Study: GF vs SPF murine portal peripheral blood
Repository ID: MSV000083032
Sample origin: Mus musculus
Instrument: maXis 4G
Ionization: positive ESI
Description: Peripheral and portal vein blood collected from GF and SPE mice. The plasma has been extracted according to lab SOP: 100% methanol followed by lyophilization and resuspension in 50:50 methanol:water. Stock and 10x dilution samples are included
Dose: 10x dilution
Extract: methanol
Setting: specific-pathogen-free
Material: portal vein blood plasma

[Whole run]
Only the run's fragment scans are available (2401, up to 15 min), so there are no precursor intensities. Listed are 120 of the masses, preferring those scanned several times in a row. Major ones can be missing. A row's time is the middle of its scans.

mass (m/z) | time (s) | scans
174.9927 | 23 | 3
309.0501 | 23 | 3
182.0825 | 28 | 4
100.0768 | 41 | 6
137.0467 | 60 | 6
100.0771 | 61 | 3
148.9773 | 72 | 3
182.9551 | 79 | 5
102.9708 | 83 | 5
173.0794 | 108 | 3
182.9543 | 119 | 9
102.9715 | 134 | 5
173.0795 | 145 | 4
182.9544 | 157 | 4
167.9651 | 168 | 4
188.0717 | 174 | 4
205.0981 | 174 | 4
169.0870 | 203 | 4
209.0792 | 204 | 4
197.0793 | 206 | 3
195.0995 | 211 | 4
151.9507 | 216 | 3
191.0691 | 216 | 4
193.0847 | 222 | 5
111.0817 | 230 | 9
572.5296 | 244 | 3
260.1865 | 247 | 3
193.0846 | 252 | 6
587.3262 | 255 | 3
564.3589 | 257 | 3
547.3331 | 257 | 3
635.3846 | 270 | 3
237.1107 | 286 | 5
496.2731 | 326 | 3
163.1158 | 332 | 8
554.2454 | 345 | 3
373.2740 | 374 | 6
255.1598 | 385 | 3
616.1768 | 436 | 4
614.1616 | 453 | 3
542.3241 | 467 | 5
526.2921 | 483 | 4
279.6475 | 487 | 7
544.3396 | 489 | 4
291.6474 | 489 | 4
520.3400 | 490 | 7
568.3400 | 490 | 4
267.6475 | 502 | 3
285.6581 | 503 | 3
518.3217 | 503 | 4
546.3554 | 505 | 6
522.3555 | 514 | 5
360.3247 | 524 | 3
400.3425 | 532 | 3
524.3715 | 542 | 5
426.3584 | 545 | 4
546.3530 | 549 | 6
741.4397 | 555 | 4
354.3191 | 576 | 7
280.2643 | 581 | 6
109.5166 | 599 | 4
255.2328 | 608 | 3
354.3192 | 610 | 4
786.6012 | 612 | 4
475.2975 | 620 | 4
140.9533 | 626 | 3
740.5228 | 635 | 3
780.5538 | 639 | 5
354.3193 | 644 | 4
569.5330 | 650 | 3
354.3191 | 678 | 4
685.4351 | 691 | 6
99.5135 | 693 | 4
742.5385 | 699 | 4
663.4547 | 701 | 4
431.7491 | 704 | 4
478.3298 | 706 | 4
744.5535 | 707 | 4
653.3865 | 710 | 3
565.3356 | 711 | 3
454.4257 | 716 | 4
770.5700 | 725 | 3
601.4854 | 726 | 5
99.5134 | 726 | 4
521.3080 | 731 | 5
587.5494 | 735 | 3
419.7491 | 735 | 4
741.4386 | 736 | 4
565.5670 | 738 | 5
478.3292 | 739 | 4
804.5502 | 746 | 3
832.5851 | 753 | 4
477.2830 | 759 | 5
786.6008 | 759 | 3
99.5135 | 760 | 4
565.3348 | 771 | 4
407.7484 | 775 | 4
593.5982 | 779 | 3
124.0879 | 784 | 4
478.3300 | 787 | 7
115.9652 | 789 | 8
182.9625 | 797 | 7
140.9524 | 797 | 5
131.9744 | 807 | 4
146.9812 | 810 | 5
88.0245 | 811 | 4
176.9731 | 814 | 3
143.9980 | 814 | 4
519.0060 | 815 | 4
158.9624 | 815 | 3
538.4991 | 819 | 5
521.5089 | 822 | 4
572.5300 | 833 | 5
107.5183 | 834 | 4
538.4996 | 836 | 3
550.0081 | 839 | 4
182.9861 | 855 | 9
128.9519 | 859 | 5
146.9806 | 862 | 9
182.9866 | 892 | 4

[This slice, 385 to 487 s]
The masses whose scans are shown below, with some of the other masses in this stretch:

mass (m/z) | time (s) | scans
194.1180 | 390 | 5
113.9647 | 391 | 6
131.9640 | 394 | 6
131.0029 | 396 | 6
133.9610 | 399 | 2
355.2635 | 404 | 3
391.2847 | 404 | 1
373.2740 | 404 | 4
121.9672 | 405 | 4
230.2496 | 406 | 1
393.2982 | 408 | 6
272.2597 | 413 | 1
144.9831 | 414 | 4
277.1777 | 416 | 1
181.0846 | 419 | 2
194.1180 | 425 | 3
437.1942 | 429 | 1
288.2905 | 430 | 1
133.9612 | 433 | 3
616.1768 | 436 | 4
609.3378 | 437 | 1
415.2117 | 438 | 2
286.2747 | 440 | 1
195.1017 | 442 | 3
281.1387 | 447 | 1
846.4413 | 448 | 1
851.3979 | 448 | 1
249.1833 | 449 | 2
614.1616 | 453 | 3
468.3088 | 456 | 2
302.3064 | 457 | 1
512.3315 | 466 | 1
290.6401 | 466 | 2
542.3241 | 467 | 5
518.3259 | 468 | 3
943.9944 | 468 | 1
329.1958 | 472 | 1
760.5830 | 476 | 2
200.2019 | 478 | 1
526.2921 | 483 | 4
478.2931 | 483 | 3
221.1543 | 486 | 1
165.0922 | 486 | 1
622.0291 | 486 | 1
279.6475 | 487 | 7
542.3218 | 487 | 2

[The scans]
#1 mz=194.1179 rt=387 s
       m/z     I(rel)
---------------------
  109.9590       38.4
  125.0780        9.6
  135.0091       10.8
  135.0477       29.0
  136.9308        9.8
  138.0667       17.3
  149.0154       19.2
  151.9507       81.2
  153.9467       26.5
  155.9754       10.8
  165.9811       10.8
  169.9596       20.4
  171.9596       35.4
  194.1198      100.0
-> Best ion formula, uncertain: C11H16NO2+. Much of the strong signal is not assigned to this ion.

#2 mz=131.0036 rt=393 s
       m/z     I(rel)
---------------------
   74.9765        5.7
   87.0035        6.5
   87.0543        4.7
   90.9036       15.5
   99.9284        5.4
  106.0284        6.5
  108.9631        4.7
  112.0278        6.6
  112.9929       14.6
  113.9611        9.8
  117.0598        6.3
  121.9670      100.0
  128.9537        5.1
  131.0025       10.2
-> Likely inorganic or metal-containing ion. This scan alone may not settle the call.

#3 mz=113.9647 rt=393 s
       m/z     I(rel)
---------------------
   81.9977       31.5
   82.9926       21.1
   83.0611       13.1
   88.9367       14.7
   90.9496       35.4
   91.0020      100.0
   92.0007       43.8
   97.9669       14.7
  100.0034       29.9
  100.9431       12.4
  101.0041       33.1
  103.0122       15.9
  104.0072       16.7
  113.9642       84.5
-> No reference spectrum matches. No formula scored well.

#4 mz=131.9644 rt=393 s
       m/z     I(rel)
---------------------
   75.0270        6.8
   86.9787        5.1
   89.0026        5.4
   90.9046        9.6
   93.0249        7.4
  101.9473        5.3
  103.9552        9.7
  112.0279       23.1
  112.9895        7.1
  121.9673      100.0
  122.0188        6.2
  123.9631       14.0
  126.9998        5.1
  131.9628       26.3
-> Likely inorganic or metal-containing ion.

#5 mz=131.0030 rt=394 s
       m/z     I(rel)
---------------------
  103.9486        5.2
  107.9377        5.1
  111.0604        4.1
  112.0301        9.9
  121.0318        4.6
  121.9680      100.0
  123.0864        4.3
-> Likely inorganic or metal-containing ion.

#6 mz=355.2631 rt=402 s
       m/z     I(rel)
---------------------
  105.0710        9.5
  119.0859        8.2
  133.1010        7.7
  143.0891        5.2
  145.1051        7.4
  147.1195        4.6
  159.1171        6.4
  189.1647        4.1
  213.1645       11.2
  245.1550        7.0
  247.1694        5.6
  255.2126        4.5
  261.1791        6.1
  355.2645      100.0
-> The ion is C24H35O2+.
Peak assignments:
- 105.0710: C8H9+
- 119.0859: C9H11+
- 133.1010: C10H13+
- 159.1171: C12H15+
- 189.1647: C14H21+
- 213.1645: C16H21+
- 245.1550: C16H21O2+
- 247.1694: C16H23O2+
- 255.2126: C19H27+
- 355.2645: C24H35O2+ precursor

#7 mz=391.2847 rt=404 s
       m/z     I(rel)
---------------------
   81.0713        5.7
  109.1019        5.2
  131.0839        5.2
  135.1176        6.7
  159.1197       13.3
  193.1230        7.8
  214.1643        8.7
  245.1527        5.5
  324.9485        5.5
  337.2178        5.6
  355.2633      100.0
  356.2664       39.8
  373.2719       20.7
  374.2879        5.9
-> The ion is C24H39O4+.
Peak assignments:
- 81.0713: C6H9+
- 109.1019: C8H13+
- 135.1176: C10H15+
- 193.1230: C12H17O2+
- 355.2633: C24H35O2+ (2 H2O lost)

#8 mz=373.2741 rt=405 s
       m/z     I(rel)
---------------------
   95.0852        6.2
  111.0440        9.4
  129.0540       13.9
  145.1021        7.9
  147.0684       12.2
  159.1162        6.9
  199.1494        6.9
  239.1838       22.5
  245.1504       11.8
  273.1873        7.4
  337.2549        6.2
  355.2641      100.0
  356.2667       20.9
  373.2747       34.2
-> The ion is C24H37O3+.
Peak assignments:
- 95.0852: C7H11+
- 111.0440: C6H7O2+
- 145.1021: C11H13+
- 199.1494: C15H19+
- 273.1873: C18H25O2+
- 337.2549: C24H33O+ (2 H2O lost)
- 355.2641: C24H35O2+ (H2O lost)
- 373.2747: C24H37O3+ precursor

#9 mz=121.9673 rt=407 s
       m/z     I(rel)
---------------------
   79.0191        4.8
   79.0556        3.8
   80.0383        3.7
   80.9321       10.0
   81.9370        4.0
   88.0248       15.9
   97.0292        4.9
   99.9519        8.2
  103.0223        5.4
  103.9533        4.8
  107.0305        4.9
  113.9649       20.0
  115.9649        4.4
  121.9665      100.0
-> Likely inorganic or metal-containing ion. This scan alone may not settle the call.

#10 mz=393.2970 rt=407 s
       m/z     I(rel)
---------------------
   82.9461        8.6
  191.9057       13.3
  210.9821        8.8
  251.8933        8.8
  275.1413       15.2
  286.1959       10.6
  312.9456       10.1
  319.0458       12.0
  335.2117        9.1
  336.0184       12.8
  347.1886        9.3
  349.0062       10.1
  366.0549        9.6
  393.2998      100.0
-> Best ion formula, uncertain: C22H42NaO4+. This ion alone may not settle the call.

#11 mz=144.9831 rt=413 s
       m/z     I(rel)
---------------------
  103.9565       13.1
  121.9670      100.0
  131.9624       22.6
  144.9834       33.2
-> Reads as chromium adduct ion (CrC2H7NO3+). This scan alone may not settle the call.

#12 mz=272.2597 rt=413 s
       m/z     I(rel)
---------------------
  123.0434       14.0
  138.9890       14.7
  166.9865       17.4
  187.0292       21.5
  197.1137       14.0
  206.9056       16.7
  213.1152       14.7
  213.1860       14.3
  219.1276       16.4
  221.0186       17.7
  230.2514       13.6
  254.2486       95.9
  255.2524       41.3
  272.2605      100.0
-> Best ion formula, uncertain: C16H34NO2+. Much of the strong signal is not assigned to this ion.

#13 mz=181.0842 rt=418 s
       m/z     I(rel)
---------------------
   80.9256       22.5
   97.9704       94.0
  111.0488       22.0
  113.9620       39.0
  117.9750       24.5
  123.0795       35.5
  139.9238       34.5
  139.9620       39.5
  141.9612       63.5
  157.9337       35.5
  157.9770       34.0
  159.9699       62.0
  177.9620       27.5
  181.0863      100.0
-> Likely inorganic or metal-containing ion. This scan alone may not settle the call.

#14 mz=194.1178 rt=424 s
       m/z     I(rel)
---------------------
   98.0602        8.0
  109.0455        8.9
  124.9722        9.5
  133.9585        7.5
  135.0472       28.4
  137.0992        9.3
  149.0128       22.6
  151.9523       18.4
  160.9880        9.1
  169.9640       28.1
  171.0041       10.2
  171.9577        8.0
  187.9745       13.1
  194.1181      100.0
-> Best ion formula, uncertain: C11H16NO2+.

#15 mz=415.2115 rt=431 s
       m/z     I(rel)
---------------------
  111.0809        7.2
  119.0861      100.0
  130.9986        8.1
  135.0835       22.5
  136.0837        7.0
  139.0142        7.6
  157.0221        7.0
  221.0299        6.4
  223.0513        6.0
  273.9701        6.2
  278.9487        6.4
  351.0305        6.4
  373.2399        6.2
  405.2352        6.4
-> The ion is C24H31O6+.
Peak assignments:
- 111.0809: C7H11O+
- 119.0861: C9H11+
- 130.9986: C4H3O5+

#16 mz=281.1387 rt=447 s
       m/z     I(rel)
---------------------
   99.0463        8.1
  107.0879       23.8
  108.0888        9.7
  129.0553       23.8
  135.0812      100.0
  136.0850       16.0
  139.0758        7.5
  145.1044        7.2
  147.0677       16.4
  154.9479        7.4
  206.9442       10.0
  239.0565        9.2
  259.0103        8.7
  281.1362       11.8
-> The ion is C15H21O5+.
Peak assignments:
- 129.0553: C6H9O3+
- 135.0812: C9H11O+
- 139.0758: C8H11O2+

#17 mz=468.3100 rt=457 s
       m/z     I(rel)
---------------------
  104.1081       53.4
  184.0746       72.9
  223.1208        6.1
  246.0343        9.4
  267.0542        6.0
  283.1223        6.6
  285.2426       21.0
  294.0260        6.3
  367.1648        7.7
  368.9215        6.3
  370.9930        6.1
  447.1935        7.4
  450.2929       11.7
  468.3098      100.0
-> LPC 14:0, C22H46NO7P, [M+H]+; lysophosphatidylcholine by its class-specific fragments.
Peak assignments:
- 104.1081: C5H14NO+
- 184.0746: C5H15NO4P+
- 285.2426: C17H33O3+
- 468.3098: C22H47NO7P+ precursor

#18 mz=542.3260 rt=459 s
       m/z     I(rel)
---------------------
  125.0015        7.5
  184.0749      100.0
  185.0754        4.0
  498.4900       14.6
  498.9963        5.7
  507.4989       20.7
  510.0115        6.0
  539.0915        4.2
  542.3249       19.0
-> lysophosphatidylcholine; LPC 20:5; C28H48NO7P; [M+H]+.
Peak assignments:
- 125.0015: C2H6O4P+
- 184.0749: C5H15NO4P+
- 542.3249: C28H49NO7P+ precursor

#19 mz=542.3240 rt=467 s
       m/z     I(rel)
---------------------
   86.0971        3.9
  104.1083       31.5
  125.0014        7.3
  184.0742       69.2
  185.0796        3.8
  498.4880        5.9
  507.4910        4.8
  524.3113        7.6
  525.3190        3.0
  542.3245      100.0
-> Lipid: LPC 20:5 (C28H48NO7P, [M+H]+).
Peak assignments:
- 86.0971: C5H12N+
- 104.1083: C5H14NO+
- 125.0014: C2H6O4P+
- 184.0742: C5H15NO4P+
- 542.3245: C28H49NO7P+ precursor

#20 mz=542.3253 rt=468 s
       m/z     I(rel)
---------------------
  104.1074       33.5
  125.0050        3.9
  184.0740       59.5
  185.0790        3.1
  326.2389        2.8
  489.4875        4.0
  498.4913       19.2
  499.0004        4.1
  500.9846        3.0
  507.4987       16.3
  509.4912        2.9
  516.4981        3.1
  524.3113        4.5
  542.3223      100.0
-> Level 3: LPC 20:5 | C28H48NO7P | [M+H]+.
Peak assignments:
- 104.1074: C5H14NO+
- 184.0740: C5H15NO4P+
- 542.3223: C28H49NO7P+ precursor

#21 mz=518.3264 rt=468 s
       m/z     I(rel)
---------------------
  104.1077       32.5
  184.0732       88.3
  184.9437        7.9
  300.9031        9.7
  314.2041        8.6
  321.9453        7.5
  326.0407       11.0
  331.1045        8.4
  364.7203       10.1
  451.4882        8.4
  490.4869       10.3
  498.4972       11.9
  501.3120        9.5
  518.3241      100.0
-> Fragments are those of a lysophosphatidylcholine. Mass fits LPC 18:3, C26H48NO7P, as [M+H]+.
Peak assignments:
- 104.1077: C5H14NO+
- 518.3241: C26H49NO7P+ precursor

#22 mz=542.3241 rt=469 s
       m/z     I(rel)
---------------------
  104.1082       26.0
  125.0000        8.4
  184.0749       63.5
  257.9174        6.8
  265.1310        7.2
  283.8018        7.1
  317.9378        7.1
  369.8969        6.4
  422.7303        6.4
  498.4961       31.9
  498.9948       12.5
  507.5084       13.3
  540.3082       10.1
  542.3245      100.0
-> Fragments are those of a lysophosphatidylcholine. Mass fits LPC 20:5, C28H48NO7P, as [M+H]+.
Peak assignments:
- 104.1082: C5H14NO+
- 125.0000: C2H6O4P+
- 184.0749: C5H15NO4P+
- 542.3245: C28H49NO7P+ precursor

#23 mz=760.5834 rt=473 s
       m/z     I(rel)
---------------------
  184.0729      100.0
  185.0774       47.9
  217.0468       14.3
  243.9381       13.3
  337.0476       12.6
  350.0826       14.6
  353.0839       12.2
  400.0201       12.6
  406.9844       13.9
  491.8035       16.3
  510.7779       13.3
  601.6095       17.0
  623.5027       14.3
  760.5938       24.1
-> Lipid: PC 34:1 (C42H82NO8P, [M+H]+).
Peak assignments:
- 623.5027: C34H72O7P+
- 760.5938: C42H83NO8P+ precursor

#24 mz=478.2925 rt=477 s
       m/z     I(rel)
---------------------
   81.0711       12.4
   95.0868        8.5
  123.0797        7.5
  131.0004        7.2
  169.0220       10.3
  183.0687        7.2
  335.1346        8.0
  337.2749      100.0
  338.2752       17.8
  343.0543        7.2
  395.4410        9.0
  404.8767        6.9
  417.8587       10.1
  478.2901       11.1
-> Level 3: LPE 18:2 | C23H44NO7P | [M+H]+.
Peak assignments:
- 81.0711: C6H9+
- 95.0868: C7H11+
- 337.2749: C21H37O3+
- 478.2901: C23H45NO7P+ precursor

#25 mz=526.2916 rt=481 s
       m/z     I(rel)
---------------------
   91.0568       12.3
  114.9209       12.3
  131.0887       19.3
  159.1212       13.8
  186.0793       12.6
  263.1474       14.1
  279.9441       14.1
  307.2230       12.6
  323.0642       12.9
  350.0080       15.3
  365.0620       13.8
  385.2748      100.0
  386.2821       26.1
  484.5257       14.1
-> [M+H]+ of LPE 22:6, C27H44NO7P (rule-based lipid annotation).
Peak assignments:
- 386.2821: C21H41NO3P+

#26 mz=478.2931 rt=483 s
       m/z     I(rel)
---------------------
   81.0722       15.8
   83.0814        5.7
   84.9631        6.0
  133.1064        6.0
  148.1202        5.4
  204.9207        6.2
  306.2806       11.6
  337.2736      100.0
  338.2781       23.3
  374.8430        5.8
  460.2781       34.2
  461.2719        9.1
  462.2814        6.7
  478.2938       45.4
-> Level 3: LPE 18:2 | C23H44NO7P | [M+H]+.
Peak assignments:
- 306.2806: C20H36NO+
- 478.2938: C23H45NO7P+ precursor

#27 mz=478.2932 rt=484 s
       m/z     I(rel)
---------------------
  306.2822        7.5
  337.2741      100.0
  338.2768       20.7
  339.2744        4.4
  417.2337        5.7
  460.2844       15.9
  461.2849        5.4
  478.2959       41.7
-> Level 3: LPE 18:2 | C23H44NO7P | [M+H]+.
Peak assignments:
- 306.2822: C20H36NO+
- 337.2741: C21H37O3+
- 460.2844: C23H43NO6P+ (H2O lost)
- 478.2959: C23H45NO7P+ precursor

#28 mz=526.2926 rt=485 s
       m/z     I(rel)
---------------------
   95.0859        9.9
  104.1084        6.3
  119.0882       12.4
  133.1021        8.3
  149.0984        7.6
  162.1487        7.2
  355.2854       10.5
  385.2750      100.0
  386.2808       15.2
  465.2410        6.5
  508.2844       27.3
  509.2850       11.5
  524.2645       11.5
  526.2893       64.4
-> LPE 22:6, C27H44NO7P, [M+H]+; lysophosphatidylethanolamine by its class-specific fragments.
Peak assignments:
- 95.0859: C7H11+
- 133.1021: C10H13+
- 355.2854: C21H39O4+
- 385.2750: C25H37O3+
- 465.2410: C25H38O6P+ (C2H7NO lost)
- 508.2844: C27H43NO6P+ (H2O lost)

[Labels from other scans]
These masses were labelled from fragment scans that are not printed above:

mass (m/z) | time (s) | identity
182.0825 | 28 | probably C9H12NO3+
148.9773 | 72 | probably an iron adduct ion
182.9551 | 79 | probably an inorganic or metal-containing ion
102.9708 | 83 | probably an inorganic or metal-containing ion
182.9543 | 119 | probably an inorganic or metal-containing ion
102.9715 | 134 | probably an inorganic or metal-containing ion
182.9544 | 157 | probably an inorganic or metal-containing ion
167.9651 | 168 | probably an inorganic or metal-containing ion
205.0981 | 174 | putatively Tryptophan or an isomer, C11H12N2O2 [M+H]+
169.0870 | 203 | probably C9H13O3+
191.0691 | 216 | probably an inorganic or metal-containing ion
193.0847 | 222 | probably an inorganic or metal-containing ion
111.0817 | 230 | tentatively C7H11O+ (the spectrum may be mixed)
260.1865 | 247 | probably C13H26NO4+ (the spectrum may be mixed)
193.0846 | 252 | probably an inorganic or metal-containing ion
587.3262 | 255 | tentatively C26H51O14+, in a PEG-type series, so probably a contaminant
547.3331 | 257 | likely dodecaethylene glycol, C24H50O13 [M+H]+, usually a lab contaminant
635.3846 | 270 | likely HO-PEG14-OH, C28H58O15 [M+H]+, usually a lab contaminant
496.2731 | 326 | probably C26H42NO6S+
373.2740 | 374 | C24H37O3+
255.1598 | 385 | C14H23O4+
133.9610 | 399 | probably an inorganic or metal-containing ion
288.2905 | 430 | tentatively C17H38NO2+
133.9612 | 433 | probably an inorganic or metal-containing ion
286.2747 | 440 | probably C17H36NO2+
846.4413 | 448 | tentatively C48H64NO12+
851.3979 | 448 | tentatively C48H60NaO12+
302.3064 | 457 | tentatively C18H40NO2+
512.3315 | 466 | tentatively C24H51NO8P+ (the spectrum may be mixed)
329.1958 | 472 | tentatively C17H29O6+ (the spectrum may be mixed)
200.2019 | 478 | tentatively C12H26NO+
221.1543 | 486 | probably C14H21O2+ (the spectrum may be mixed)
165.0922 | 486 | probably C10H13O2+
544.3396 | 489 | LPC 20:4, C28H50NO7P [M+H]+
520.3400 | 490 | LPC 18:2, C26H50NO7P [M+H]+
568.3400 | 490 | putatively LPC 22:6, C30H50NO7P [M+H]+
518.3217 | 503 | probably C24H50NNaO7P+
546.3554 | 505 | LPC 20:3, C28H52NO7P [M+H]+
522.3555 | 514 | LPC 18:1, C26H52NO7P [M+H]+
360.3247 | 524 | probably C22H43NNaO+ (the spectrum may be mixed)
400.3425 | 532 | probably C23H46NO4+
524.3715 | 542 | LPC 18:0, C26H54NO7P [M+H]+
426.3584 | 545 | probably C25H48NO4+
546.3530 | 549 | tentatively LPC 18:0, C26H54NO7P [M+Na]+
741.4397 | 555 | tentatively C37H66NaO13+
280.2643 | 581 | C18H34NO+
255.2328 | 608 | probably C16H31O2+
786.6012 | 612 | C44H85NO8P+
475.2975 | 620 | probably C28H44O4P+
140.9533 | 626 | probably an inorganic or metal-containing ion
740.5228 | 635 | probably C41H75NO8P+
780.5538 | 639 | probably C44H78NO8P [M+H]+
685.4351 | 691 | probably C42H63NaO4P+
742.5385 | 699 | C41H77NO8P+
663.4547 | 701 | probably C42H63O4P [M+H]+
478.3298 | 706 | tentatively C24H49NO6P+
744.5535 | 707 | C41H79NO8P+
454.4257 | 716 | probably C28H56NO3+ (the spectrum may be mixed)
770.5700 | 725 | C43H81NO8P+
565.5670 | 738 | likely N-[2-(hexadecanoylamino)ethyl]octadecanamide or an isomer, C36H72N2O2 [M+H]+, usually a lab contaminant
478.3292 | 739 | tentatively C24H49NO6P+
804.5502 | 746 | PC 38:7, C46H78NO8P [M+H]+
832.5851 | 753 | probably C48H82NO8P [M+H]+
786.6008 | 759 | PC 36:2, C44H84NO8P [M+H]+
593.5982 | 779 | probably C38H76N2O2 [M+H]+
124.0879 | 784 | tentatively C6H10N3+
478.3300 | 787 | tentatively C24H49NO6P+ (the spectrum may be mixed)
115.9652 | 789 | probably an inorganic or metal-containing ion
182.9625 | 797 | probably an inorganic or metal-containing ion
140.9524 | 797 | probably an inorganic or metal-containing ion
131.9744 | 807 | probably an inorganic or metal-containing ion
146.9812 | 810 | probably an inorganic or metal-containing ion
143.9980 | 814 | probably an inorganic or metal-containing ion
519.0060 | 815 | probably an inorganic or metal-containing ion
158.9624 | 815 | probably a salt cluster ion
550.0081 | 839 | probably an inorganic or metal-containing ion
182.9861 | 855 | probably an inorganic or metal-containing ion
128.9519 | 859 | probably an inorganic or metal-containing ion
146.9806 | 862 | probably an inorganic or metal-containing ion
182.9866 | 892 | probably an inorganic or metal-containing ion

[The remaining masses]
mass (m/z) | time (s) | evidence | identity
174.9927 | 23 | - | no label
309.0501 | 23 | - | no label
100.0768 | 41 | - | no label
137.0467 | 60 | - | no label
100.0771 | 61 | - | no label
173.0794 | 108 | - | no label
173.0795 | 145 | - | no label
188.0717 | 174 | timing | probably [M+H-NH3]+ of the molecule that gives 205.0981 (putatively Tryptophan or an isomer)
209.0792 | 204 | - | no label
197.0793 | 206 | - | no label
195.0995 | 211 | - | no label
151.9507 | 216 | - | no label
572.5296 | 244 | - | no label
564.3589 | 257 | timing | probably [M+NH4]+ of the molecule that gives 547.3331 (likely dodecaethylene glycol), usually a lab contaminant
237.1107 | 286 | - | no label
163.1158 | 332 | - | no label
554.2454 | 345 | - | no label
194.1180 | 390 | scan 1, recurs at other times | tentatively C11H16NO2+ (the spectrum may be mixed) (perhaps background, or a peak's tail)
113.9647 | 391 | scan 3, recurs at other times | no label (perhaps background, or a peak's tail)
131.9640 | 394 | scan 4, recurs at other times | probably an inorganic or metal-containing ion (perhaps background, or a peak's tail)
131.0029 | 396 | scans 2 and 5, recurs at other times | probably an inorganic or metal-containing ion (perhaps background, or a peak's tail)
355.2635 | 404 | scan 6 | C24H35O2+
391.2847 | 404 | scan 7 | C24H39O4+
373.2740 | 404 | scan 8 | C24H37O3+
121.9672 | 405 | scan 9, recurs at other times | probably an inorganic or metal-containing ion (perhaps background, or a peak's tail)
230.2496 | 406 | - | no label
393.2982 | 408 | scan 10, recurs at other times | tentatively C22H42NaO4+ (perhaps background, or a peak's tail)
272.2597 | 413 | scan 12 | tentatively C16H34NO2+ (the spectrum may be mixed)
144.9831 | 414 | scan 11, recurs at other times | probably a chromium adduct ion (perhaps background, or a peak's tail)
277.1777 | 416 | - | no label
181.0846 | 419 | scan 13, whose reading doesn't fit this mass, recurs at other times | no label (perhaps background, or a peak's tail)
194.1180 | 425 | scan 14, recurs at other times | tentatively C11H16NO2+ (perhaps background, or a peak's tail)
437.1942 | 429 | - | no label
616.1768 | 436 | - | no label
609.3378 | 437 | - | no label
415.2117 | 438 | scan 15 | C24H31O6+
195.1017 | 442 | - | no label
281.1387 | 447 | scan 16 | C15H21O5+
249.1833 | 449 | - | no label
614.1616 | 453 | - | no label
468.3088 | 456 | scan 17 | LPC 14:0, C22H46NO7P [M+H]+
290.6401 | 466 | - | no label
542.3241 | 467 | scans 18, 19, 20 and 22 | LPC 20:5, C28H48NO7P [M+H]+
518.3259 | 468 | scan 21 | LPC 18:3, C26H48NO7P [M+H]+
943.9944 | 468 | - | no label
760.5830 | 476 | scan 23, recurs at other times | PC 34:1, C42H82NO8P [M+H]+ (perhaps background, or a peak's tail)
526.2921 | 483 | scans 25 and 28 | LPE 22:6, C27H44NO7P [M+H]+
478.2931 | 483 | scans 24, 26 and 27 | LPE 18:2, C23H44NO7P [M+H]+
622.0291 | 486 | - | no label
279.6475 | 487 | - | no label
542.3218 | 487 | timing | probably [M+Na]+ of the molecule that gives 520.3400 (LPC 18:2)
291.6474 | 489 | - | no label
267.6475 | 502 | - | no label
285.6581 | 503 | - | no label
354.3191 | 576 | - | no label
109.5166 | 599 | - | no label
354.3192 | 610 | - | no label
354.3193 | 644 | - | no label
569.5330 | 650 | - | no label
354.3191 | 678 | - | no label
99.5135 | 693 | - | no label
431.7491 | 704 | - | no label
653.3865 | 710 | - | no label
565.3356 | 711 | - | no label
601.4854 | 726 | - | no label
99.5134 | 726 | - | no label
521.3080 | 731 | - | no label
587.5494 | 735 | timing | probably [M+Na]+ of the molecule that gives 565.5670 (likely N-[2-(hexadecanoylamino)ethyl]octadecanamide or an isomer), usually a lab contaminant
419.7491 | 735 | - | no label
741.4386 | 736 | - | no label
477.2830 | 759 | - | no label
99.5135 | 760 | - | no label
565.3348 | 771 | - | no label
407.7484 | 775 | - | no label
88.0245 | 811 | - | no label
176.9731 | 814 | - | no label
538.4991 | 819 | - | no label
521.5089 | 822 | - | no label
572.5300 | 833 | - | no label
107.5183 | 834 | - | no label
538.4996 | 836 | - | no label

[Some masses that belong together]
- At 174 s, 2 masses probably come from one molecule, putatively Tryptophan or an isomer (C11H12N2O2): 205.0981 [M+H]+ and 188.0717 [M+H-NH3]+.
- At 257 s, 2 masses probably come from one molecule, likely dodecaethylene glycol (C24H50O13), usually a lab contaminant: 547.3331 [M+H]+ and 564.3589 [M+NH4]+.
- At 490 s, 2 masses probably come from one molecule, LPC 18:2 (C26H50NO7P): 520.3400 [M+H]+ and 542.3218 [M+Na]+.
- At 738 s, 2 masses probably come from one molecule, likely N-[2-(hexadecanoylamino)ethyl]octadecanamide or an isomer (C36H72N2O2), usually a lab contaminant: 565.5670 [M+H]+ and 587.5494 [M+Na]+.